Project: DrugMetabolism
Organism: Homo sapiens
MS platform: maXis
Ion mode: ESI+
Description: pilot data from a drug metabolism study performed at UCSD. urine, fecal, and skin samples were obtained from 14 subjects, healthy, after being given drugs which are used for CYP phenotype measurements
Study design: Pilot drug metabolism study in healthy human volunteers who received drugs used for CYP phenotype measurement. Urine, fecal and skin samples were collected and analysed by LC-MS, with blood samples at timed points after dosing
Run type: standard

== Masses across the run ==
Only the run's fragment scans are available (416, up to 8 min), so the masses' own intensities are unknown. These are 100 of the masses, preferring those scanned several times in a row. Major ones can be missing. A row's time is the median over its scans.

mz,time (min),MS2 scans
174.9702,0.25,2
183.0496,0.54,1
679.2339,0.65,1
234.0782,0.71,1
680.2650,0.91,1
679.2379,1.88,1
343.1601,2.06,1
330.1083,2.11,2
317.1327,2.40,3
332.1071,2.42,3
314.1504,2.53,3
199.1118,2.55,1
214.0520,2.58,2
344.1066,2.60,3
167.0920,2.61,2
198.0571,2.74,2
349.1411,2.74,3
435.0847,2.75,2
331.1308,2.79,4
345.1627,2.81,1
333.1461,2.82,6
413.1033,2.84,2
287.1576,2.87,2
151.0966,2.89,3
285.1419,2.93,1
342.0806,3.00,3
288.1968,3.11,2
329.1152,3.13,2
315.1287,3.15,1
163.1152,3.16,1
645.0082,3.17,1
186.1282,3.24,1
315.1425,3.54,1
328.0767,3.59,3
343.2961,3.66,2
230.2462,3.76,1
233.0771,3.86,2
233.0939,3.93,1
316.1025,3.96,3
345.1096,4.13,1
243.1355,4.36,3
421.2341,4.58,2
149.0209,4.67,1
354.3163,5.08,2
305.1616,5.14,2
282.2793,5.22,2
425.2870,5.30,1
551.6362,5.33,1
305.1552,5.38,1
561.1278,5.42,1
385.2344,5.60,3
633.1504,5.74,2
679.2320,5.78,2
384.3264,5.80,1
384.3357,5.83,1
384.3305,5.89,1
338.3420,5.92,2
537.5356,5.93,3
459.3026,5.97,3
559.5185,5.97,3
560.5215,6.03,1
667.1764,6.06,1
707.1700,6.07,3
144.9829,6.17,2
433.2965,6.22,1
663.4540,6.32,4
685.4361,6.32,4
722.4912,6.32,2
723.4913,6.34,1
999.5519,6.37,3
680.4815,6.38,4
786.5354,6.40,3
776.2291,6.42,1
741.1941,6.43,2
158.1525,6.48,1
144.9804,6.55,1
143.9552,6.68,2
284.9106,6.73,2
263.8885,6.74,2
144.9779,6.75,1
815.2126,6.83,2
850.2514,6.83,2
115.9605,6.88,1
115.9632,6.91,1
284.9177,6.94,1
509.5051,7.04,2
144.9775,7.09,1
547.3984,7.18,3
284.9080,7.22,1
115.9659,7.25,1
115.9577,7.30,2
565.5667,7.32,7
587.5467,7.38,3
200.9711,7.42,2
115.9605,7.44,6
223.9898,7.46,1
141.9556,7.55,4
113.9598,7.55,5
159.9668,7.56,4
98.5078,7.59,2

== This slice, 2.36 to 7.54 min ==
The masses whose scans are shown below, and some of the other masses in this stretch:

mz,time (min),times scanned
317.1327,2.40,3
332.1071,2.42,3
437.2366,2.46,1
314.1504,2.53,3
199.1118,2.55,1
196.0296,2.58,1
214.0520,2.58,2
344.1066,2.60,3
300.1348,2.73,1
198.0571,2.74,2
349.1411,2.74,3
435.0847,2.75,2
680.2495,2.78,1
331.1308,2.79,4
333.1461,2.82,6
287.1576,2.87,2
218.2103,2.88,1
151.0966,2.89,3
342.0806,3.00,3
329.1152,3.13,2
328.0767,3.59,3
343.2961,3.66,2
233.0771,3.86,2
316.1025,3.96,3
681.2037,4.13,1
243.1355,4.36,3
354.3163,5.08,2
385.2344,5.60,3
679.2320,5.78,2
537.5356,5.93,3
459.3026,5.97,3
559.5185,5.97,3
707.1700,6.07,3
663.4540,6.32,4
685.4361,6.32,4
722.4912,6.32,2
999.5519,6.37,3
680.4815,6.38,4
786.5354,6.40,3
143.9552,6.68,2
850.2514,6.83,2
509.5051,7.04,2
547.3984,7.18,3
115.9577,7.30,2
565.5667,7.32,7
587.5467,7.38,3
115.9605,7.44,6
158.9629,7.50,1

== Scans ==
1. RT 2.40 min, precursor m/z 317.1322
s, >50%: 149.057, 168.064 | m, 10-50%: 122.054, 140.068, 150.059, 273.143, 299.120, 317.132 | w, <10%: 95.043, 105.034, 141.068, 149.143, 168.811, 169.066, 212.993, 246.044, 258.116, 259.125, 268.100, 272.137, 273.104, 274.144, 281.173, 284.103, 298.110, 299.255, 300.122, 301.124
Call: Losses from the precursor: H2O to 299.120, CO2 to 273.143. Formula: undetermined. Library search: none.

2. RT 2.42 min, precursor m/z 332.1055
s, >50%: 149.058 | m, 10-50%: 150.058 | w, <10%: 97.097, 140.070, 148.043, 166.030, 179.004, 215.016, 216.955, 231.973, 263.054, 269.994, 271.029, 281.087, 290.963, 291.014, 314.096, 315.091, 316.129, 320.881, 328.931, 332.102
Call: Ion C16H18N3O3S+, likely [M+H]+ of C16H17N3O3S; structure open. A better scan would help confirm this.
Annotated peaks:
332.102 precursor
314.096 C16H16N3O2S+ (loss of H2O)
148.043 C5H10NO2S+
140.070 C7H10NO2+

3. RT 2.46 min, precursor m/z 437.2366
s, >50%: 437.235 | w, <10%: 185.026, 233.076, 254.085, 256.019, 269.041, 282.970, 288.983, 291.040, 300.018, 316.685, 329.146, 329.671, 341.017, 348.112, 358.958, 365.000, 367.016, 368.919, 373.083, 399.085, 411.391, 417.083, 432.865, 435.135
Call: Composition C18H38NaO10+; not identified further. This ion alone may not settle the call.

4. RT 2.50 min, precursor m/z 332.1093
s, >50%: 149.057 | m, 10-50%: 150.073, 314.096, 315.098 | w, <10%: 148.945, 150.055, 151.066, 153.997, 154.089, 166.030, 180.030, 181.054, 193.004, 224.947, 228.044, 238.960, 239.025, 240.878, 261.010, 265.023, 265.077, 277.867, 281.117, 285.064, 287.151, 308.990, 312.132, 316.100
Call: Tentatively COc1c(C)cnc(CS(=O)c2nc3ccc(O)cc3[nH]2)c1C (C16H17N3O3S, [M+H]+). A better scan would help confirm this.
Annotated peaks:
314.096 C16H16N3O2S+ (loss of H2O)
239.025 C13H7N2OS+
228.044 C8H10N3O3S+
193.004 C8H5N2O2S+
166.030 C8H8NOS+
150.055 C8H8NO2+
Chance of each structure for C16H17N3O3S [M+H]+:
COc1c(C)cnc(CS(=O)c2nc3ccc(O)cc3[nH]2)c1C, p=54%
none of these, p=46%

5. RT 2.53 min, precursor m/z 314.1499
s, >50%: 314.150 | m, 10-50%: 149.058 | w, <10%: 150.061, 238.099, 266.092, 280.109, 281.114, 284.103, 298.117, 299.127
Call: Tentative formulas, best first: C17H20N3O3+ 0.81. Top candidate: [M+H]+ of C17H19N3O3. If C17H20N3O3+: peaks explained: 298.117 C16H16N3O3+, 280.109 C16H14N3O2+, 266.092 C15H12N3O2+. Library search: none.

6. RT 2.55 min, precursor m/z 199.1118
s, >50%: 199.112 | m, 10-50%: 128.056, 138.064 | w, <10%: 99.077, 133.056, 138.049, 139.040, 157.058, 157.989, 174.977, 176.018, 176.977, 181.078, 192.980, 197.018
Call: Tentative composition C14H15O+. May be an in-source fragment.

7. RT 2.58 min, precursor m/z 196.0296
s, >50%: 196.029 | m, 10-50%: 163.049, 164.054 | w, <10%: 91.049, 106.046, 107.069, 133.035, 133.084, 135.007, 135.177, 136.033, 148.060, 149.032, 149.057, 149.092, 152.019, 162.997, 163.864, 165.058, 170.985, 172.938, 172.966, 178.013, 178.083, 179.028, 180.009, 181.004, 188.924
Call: Probably not a sample metabolite as such: calcium adduct ion, CaC2H12N4O2S+.

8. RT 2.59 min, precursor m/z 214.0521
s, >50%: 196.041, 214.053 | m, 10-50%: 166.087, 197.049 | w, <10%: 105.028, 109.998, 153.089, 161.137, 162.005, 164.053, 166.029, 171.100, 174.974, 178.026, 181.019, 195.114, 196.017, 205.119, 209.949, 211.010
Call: Ion C9H12NO3S+, likely [M+H]+ of C9H11NO3S; structure open.
Annotated peaks:
214.053 precursor
196.041 C9H10NO2S+ (loss of H2O)
166.087 C9H12NO2+ (loss of OS)
Chance of each structure for C9H11NO3S [M+H]+:
COc1cc2c(cc1OC)S(=O)CN2 (in silico), p=19%
none of these, p=81%

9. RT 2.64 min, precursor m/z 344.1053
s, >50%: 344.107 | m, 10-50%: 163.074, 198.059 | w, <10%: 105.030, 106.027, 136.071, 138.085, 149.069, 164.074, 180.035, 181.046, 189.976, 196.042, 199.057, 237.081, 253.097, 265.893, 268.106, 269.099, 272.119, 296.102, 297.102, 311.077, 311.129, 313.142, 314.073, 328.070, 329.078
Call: Tentatively 5-hydroxyomeprazole, COc1ccc2nc([S+]([O-])Cc3ncc(CO)c(OC)c3C)[nH]c2c1 (C17H19N3O4S, [M+H-H2O]+). A better scan would help confirm this.
Annotated peaks:
344.107 precursor
328.070 C16H14N3O3S+ (loss of CH4)
296.102 C16H14N3O3+ (loss of CH4S)
272.119 C15H18N3S+ (loss of C2O3)
268.106 C15H14N3O2+ (loss of C2H4OS)
199.057 C13H11S+
198.059 C9H12NO2S+
196.042 C9H10NO2S+
163.074 C10H11O2+
149.069 C8H9N2O+
136.071 C3H10N3O3+
106.027 C6H4NO+
105.030 C2H5N2O3+
Chance of each structure for C17H19N3O4S [M+H-H2O]+:
5-hydroxyomeprazole, COc1ccc2nc([S+]([O-])Cc3ncc(CO)c(OC)c3C)[nH]c2c1, p=53%
COc1ccc2nc([S+]([O-])Cc3c(C)c(OC)c(C)c[n+]3[O-])[nH]c2c1, p=3%
none of these, p=44%

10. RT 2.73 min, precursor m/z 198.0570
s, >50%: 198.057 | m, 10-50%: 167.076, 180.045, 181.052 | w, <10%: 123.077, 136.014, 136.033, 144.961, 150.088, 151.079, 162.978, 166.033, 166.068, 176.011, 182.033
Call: Composition C9H12NO2S+; not identified further. A better scan would help confirm this.

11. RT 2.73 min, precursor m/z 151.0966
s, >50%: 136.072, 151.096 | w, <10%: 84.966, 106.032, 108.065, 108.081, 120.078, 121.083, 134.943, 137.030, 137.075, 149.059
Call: Tentative composition C7H11N4+.

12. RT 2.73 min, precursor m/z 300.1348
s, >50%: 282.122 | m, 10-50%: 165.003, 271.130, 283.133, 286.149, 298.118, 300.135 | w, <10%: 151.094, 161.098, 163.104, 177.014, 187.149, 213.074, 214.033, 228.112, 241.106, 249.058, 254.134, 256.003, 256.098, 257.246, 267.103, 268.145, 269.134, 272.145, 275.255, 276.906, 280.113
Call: Ion C16H18N3O3+, likely [M+H]+ of C16H17N3O3; structure open. A better scan would help confirm this.
Annotated peaks:
300.135 precursor
282.122 C16H16N3O2+ (loss of H2O)
256.098 C15H14NO3+ (loss of CH4N2)
228.112 C13H14N3O+ (loss of C3H4O2)

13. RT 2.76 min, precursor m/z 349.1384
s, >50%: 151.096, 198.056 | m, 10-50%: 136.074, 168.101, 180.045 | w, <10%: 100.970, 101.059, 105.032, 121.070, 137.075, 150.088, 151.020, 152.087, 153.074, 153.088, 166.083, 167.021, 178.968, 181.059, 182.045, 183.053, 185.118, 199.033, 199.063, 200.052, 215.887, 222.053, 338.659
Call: Tentative composition C20H22NaO4+. This ion alone may not settle the call. Much of the strong signal is not assigned to this ion.

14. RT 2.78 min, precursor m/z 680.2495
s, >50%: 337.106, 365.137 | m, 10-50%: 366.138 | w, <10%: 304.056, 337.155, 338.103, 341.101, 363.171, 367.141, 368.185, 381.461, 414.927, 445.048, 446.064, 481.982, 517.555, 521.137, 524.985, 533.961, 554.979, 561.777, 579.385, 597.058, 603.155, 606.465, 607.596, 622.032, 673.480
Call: Tentative formulas, best first: C39H38NO10+ 0.18. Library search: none.

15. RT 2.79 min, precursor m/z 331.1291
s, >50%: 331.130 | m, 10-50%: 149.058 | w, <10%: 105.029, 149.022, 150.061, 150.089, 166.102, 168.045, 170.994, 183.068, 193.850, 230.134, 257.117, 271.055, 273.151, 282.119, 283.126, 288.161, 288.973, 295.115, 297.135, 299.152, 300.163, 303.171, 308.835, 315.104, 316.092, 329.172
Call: Losses from the precursor: CH4S to 283.126. Tentative formulas, best first: C17H19N2O5+ 0.45. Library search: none.

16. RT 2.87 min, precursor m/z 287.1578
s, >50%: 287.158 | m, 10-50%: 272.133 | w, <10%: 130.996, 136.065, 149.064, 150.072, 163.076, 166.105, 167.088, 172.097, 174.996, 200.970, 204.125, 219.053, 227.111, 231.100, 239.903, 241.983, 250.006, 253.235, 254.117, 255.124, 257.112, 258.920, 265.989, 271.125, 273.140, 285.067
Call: Tentative composition C17H23N2S+.
Annotated peaks:
287.158 precursor
273.140 C16H21N2S+ (loss of CH2)
271.125 C16H19N2S+ (loss of CH4)
257.112 C15H17N2S+ (loss of C2H6)
167.088 C10H15S+

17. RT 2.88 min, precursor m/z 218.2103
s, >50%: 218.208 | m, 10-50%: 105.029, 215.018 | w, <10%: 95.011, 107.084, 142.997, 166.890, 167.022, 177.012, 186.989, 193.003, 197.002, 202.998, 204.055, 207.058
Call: Tentative composition C12H28NO2+. A better scan would help confirm this.

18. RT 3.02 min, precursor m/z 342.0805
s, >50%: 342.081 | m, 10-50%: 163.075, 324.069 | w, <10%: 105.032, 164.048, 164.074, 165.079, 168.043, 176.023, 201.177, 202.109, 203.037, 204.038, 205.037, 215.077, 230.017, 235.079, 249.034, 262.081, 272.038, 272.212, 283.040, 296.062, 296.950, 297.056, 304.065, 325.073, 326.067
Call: Likely alpha-Hydroxymidazolam, OCc1ncc2n1-c1ccc(Cl)cc1C(c1ccccc1F)=NC2 (C18H13ClFN3O, [M+H]+).
Annotated peaks:
342.081 precursor
324.069 C18H12ClFN3+ (loss of H2O)
297.056 C17H11ClFN2+ (loss of CH3NO)
283.040 C16H9ClFN2+ (loss of C2H5NO)
Chance of each structure for C18H13ClFN3O [M+H]+:
alpha-Hydroxymidazolam, OCc1ncc2n1-c1ccc(Cl)cc1C(c1ccccc1F)=NC2, p=77%
4-hydroxymidazolam, Cc1ncc2n1-c1ccc(Cl)cc1C(c1ccccc1F)=NC2O, p=9%
OCc1cn2c(n1)CN=C(c1ccccc1F)c1cc(Cl)ccc1-2, p=5%
none of these, p=9%

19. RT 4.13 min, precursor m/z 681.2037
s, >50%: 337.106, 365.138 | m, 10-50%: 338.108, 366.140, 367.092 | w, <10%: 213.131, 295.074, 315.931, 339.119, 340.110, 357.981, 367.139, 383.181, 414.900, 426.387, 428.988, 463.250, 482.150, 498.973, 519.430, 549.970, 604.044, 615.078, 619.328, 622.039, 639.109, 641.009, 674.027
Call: Tentative formulas, best first: C31H37O17+ 0.49. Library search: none.

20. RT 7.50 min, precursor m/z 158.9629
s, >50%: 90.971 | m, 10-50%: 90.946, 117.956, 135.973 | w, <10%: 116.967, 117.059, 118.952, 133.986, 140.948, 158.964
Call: Likely salt cluster ion.

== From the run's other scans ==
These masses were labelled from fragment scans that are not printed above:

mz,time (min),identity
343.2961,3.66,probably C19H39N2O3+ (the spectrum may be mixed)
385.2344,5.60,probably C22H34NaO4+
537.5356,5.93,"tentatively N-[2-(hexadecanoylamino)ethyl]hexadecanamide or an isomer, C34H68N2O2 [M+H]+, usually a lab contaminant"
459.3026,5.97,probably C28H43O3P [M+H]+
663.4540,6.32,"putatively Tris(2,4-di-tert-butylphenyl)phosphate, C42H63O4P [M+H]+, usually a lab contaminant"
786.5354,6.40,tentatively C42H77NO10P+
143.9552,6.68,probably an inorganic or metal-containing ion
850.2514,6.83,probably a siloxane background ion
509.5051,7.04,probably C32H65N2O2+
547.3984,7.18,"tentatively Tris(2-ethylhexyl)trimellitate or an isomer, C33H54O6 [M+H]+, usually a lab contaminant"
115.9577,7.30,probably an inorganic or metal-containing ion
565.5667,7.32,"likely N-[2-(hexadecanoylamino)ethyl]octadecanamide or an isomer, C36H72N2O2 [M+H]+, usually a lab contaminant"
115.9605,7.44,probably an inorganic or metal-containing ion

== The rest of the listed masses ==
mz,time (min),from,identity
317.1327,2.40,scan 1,unknown
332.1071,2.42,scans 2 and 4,"tentatively COc1c(C)cnc(CS(=O)c2nc3ccc(O)cc3[nH]2)c1C, C16H17N3O3S [M+H]+"
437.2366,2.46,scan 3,probably C18H38NaO10+
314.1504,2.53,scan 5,unknown
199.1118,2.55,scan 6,tentatively C14H15O+
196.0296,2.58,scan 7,probably a calcium adduct ion
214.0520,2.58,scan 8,probably C9H11NO3S [M+H]+
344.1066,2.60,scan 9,"tentatively 5-hydroxyomeprazole, C17H19N3O4S [M+H-H2O]+"
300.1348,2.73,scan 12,probably C16H17N3O3 [M+H]+
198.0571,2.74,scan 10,probably C9H12NO2S+
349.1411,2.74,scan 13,tentatively C20H22NaO4+ (the spectrum may be mixed)
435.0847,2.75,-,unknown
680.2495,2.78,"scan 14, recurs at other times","unknown (perhaps background, or a peak's tail)"
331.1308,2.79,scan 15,unknown
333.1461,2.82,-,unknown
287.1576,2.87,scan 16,tentatively C17H23N2S+
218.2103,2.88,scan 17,tentatively C12H28NO2+
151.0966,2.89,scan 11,tentatively C7H11N4+
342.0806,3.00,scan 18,"likely alpha-Hydroxymidazolam, C18H13ClFN3O [M+H]+"
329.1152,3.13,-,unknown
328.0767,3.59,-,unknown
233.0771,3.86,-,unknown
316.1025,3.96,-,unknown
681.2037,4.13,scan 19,unknown
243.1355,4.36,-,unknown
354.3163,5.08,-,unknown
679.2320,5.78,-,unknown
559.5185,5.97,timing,"probably [M+Na]+ of the molecule that gives 537.5356 (tentatively N-[2-(hexadecanoylamino)ethyl]hexadecanamide or an isomer), usually a lab contaminant"
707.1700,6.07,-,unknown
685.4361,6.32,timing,"probably [M+Na]+ of the molecule that gives 663.4540 (putatively Tris(2,4-di-tert-butylphenyl)phosphate), usually a lab contaminant"
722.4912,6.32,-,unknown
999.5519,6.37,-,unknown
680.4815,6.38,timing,"probably [M+NH4]+ of the molecule that gives 663.4540 (putatively Tris(2,4-di-tert-butylphenyl)phosphate), usually a lab contaminant"
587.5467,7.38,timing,"probably [M+Na]+ of the molecule that gives 565.5667 (likely N-[2-(hexadecanoylamino)ethyl]octadecanamide or an isomer), usually a lab contaminant"
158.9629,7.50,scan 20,probably a salt cluster ion

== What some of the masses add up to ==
- At 5.93 min, 2 masses probably come from one molecule, tentatively N-[2-(hexadecanoylamino)ethyl]hexadecanamide or an isomer (C34H68N2O2), usually a lab contaminant: 537.5356 [M+H]+ and 559.5185 [M+Na]+.
- At 6.32 min, 3 masses probably come from one molecule, putatively Tris(2,4-di-tert-butylphenyl)phosphate (C42H63O4P), usually a lab contaminant: 663.4540 [M+H]+, 685.4361 [M+Na]+ and 680.4815 [M+NH4]+.
- At 7.32 min, 2 masses probably come from one molecule, likely N-[2-(hexadecanoylamino)ethyl]octadecanamide or an isomer (C36H72N2O2), usually a lab contaminant: 565.5667 [M+H]+ and 587.5467 [M+Na]+.